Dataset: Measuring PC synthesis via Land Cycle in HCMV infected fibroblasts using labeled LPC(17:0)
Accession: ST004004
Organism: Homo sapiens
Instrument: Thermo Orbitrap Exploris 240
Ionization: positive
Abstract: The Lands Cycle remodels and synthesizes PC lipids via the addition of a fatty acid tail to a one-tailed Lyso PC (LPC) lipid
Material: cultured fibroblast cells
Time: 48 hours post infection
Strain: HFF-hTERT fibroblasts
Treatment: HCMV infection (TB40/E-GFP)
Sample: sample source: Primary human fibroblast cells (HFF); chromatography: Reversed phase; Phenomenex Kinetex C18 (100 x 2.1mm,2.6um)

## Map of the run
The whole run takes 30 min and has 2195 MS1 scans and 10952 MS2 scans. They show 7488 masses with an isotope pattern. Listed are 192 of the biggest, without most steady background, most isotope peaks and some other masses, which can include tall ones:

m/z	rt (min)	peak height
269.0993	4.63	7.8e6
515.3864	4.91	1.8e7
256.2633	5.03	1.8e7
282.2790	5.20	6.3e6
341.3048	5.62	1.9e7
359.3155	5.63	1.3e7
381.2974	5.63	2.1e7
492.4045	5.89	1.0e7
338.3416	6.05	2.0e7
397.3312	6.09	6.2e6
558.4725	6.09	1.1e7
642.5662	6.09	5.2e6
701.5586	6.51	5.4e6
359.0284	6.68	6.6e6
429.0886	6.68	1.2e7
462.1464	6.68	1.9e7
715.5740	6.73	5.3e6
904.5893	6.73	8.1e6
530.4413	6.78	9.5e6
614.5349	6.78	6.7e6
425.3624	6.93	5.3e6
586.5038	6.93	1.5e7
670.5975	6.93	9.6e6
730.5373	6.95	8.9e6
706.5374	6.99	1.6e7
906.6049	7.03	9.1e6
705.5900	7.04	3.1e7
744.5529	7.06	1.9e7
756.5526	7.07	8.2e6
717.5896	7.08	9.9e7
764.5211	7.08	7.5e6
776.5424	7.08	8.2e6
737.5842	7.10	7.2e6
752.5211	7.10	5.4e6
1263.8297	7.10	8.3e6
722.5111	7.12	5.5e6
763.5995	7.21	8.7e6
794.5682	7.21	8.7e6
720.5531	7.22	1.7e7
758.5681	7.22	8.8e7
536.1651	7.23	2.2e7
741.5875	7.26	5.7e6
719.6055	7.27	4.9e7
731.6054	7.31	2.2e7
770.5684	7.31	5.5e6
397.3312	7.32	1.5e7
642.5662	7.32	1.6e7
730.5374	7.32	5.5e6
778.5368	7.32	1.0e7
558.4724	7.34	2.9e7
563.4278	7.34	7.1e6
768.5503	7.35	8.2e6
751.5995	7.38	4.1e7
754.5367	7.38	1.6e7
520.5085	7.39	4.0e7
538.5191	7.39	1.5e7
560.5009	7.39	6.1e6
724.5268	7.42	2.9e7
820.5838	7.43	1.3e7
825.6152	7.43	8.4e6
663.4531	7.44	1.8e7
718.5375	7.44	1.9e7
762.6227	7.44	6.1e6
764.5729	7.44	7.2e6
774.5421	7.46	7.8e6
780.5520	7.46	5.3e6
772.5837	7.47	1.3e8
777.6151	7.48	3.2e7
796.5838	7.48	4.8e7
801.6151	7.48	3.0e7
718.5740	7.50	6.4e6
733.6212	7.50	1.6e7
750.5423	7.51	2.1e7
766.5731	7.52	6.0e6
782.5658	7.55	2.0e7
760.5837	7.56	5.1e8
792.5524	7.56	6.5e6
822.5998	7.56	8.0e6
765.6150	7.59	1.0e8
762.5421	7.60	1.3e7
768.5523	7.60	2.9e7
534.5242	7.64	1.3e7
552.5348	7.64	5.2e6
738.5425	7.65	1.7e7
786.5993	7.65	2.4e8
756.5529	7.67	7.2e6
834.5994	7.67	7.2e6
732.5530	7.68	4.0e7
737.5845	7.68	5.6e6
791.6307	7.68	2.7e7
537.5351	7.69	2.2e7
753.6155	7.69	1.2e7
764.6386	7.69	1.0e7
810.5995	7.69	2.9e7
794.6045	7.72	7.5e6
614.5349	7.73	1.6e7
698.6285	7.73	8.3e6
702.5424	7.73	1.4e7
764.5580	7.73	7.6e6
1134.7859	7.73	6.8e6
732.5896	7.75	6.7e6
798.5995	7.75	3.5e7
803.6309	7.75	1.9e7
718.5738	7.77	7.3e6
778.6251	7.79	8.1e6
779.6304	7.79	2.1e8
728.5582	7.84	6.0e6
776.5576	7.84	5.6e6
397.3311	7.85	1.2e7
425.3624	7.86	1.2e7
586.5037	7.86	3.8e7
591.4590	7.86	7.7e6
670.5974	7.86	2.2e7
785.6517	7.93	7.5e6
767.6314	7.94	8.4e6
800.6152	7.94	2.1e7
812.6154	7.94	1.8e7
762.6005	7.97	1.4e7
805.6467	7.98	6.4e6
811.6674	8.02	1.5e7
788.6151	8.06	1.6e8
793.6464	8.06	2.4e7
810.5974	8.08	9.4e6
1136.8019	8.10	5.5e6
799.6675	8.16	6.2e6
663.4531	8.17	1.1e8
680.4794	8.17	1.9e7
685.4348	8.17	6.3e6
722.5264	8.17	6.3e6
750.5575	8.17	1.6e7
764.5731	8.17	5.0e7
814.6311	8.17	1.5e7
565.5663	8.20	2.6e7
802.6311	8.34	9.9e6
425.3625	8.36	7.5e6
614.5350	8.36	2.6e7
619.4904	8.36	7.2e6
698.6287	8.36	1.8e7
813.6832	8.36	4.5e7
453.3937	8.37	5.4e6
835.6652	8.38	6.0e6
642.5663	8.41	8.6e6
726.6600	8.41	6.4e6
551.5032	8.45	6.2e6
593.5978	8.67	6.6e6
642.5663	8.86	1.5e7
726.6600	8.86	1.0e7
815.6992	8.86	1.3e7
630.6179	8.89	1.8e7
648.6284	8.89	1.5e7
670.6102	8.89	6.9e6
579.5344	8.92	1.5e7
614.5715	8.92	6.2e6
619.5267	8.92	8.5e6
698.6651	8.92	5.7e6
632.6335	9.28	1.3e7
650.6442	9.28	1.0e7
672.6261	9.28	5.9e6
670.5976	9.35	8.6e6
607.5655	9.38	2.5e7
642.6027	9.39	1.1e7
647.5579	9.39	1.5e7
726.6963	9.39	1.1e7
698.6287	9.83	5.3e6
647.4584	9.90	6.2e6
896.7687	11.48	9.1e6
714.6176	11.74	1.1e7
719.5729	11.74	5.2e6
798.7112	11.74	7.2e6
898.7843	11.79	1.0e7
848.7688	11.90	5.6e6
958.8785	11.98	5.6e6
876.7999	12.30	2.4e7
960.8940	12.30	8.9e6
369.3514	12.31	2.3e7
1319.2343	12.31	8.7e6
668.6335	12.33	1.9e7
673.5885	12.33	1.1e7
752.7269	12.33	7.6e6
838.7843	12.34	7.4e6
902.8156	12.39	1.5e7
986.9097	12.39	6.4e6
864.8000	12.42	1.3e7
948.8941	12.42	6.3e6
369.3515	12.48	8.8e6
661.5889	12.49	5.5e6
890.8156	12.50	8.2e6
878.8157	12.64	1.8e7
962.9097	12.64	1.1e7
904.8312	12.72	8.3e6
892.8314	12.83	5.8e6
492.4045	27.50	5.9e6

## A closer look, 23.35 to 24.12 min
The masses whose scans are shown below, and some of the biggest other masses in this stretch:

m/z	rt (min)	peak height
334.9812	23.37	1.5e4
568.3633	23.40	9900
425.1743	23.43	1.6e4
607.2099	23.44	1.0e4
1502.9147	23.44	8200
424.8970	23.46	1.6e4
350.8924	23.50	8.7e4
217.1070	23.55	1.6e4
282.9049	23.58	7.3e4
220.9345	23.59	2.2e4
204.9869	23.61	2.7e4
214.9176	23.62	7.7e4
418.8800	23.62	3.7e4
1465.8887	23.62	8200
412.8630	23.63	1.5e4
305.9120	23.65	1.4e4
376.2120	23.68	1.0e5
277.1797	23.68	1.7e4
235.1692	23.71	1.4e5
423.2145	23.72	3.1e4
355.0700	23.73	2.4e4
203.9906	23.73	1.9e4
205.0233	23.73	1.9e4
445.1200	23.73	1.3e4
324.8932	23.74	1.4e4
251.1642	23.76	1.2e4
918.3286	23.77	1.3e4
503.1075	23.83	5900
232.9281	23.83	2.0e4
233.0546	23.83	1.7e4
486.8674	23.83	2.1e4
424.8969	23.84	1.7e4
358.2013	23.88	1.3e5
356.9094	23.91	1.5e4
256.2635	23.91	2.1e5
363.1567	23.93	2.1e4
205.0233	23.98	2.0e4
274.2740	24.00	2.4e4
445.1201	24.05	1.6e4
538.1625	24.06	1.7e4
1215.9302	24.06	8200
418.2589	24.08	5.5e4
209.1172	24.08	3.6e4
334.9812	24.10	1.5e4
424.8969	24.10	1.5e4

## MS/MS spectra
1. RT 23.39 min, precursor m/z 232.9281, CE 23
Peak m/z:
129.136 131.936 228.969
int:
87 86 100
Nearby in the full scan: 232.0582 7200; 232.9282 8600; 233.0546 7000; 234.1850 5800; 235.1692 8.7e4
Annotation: Likely inorganic or metal-containing ion. A better scan would help confirm this. The spectrum may be mixed.

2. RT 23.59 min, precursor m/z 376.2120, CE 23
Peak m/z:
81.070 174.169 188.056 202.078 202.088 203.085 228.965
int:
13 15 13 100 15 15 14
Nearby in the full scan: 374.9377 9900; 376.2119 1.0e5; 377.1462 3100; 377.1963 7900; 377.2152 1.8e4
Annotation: Best ion formula, uncertain: C21H30NO5+. Another ion of the same compound would help confirm this.
Peak formulas, by exact mass: 203.085 C16H11+ | 202.078 C16H10+• | 188.056 C7H10NO5+ | 81.070 C6H9+

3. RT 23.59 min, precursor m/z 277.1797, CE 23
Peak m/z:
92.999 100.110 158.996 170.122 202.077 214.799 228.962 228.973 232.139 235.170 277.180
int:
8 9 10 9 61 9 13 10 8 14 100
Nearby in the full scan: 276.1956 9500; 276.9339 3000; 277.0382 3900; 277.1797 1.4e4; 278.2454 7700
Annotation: Best ion formula, uncertain: C17H25O3+. A better scan would help confirm this.

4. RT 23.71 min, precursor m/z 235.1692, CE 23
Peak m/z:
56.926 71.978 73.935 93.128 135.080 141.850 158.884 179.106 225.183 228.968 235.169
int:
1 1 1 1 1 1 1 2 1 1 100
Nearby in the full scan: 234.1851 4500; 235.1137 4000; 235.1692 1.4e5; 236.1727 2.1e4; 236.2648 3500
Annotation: Best ion formula, uncertain: C15H23O2+.

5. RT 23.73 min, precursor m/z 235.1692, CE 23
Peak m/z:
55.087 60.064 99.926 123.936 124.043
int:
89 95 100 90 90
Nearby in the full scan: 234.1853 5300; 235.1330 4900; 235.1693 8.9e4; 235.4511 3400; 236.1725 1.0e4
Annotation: Best ion formula, uncertain: C15H23O2+. Much of the strong signal is not assigned to this ion.

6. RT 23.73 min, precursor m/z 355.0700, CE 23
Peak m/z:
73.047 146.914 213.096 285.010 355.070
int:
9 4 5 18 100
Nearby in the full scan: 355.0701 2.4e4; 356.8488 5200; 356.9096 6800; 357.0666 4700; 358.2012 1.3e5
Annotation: Likely siloxane background ion. A better scan would help confirm this.

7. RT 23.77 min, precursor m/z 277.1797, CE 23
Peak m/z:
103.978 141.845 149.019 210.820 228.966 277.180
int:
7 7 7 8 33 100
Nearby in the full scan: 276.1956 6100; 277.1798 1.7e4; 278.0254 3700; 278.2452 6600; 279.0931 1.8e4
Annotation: Best ion formula, uncertain: C17H25O3+.

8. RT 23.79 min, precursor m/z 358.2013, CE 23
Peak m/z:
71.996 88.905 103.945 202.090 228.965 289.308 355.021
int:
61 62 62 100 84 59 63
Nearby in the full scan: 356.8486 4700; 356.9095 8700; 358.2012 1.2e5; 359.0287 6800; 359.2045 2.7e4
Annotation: Best ion formula, uncertain: C21H28NO4+. A better scan would help confirm this. Much of the strong signal is not assigned to this ion.

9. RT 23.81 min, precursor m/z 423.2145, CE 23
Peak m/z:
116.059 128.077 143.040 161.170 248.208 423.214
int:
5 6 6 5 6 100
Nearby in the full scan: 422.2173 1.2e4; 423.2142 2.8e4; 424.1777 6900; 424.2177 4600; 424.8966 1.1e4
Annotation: Best ion formula, uncertain: C24H32NaO5+. Another ion of the same compound would help confirm this.

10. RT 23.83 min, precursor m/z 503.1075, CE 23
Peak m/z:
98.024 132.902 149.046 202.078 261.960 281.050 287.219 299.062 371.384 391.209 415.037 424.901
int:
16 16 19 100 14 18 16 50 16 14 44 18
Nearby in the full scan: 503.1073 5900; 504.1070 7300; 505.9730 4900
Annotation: Unknown.

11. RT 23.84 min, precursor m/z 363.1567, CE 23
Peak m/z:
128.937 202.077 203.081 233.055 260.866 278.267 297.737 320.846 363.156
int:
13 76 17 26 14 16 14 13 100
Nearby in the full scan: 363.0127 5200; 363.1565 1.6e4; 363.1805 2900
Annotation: Best ion formula, uncertain: C21H24NaO4+. Another ion of the same compound would help confirm this. Much of the strong signal is not assigned to this ion.

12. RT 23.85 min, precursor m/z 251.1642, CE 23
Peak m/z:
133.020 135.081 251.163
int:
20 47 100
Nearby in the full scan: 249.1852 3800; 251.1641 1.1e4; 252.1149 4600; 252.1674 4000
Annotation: Best ion formula, uncertain: C15H23O3+.
Peak formulas, by exact mass: 251.163 precursor | 135.081 C9H11O+

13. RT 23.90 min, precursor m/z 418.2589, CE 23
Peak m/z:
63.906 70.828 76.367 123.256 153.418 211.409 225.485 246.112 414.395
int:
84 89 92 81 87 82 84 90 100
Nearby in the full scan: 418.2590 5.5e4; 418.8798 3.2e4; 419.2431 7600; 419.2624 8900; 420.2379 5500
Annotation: Best ion formula, uncertain: C24H36NO5+. A better scan would help confirm this. Much of the strong signal is not assigned to this ion.

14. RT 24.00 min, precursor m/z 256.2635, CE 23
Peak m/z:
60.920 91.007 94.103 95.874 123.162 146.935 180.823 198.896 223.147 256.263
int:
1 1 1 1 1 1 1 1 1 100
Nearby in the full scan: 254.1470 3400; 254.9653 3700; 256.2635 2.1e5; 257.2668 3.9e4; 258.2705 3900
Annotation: Best ion formula, uncertain: C16H34NO+. A better scan would help confirm this.

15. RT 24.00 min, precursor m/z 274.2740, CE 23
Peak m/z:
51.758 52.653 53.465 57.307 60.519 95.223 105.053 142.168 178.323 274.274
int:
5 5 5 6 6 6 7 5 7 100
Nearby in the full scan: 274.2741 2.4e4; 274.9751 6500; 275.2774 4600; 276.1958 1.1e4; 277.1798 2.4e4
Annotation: Best ion formula, uncertain: C16H36NO2+. A better scan would help confirm this.

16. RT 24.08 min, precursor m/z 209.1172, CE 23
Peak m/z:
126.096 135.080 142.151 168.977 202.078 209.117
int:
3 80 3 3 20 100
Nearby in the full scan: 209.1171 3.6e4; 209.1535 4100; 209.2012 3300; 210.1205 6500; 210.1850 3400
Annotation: Composition C12H17O3+; not identified further.
Peak formulas, by exact mass: 209.117 precursor | 135.080 C9H11O+ (loss of C3H6O2)
Ranked candidates for C12H16O3 [M+H]+: ethyl 2-(4-methoxyphenyl)propanoate, CCOC(=O)C(C)c1ccc(OC)cc1 10% | other 90%

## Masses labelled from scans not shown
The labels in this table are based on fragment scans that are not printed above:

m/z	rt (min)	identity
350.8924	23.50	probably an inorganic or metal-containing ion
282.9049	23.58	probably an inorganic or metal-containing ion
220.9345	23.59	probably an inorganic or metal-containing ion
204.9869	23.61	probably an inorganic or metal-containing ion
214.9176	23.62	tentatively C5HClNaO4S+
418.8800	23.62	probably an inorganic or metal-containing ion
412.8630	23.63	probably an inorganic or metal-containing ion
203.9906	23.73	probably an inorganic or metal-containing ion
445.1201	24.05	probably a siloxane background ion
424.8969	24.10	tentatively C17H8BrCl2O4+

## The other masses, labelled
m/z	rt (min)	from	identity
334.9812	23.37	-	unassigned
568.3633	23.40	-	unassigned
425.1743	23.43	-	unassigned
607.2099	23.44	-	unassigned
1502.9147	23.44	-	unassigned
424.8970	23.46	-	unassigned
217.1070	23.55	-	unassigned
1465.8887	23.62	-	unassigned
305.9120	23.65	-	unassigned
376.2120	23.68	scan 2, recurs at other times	tentatively C21H30NO5+ (perhaps background, or a peak's tail)
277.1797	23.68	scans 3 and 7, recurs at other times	tentatively C17H25O3+ (perhaps background, or a peak's tail)
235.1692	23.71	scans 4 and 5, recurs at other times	tentatively C15H23O2+ (perhaps background, or a peak's tail)
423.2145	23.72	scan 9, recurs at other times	tentatively C24H32NaO5+ (perhaps background, or a peak's tail)
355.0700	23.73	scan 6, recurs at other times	probably a siloxane background ion (perhaps background, or a peak's tail)
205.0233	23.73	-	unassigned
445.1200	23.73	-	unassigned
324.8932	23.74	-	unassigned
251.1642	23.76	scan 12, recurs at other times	tentatively C15H23O3+ (perhaps background, or a peak's tail)
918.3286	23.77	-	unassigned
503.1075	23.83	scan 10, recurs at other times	unassigned (perhaps background, or a peak's tail)
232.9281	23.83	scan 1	probably an inorganic or metal-containing ion
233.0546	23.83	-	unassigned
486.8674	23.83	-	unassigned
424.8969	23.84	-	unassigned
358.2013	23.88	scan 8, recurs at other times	tentatively C21H28NO4+ (the spectrum may be mixed) (perhaps background, or a peak's tail)
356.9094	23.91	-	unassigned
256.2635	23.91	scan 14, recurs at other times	tentatively C16H34NO+ (perhaps background, or a peak's tail)
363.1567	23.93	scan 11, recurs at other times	tentatively C21H24NaO4+ (the spectrum may be mixed) (perhaps background, or a peak's tail)
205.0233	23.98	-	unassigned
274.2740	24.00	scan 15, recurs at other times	tentatively C16H36NO2+ (perhaps background, or a peak's tail)
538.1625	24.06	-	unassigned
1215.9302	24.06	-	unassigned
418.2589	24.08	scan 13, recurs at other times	tentatively C24H36NO5+ (the spectrum may be mixed) (perhaps background, or a peak's tail)
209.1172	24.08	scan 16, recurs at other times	C12H17O3+ (perhaps background, or a peak's tail)
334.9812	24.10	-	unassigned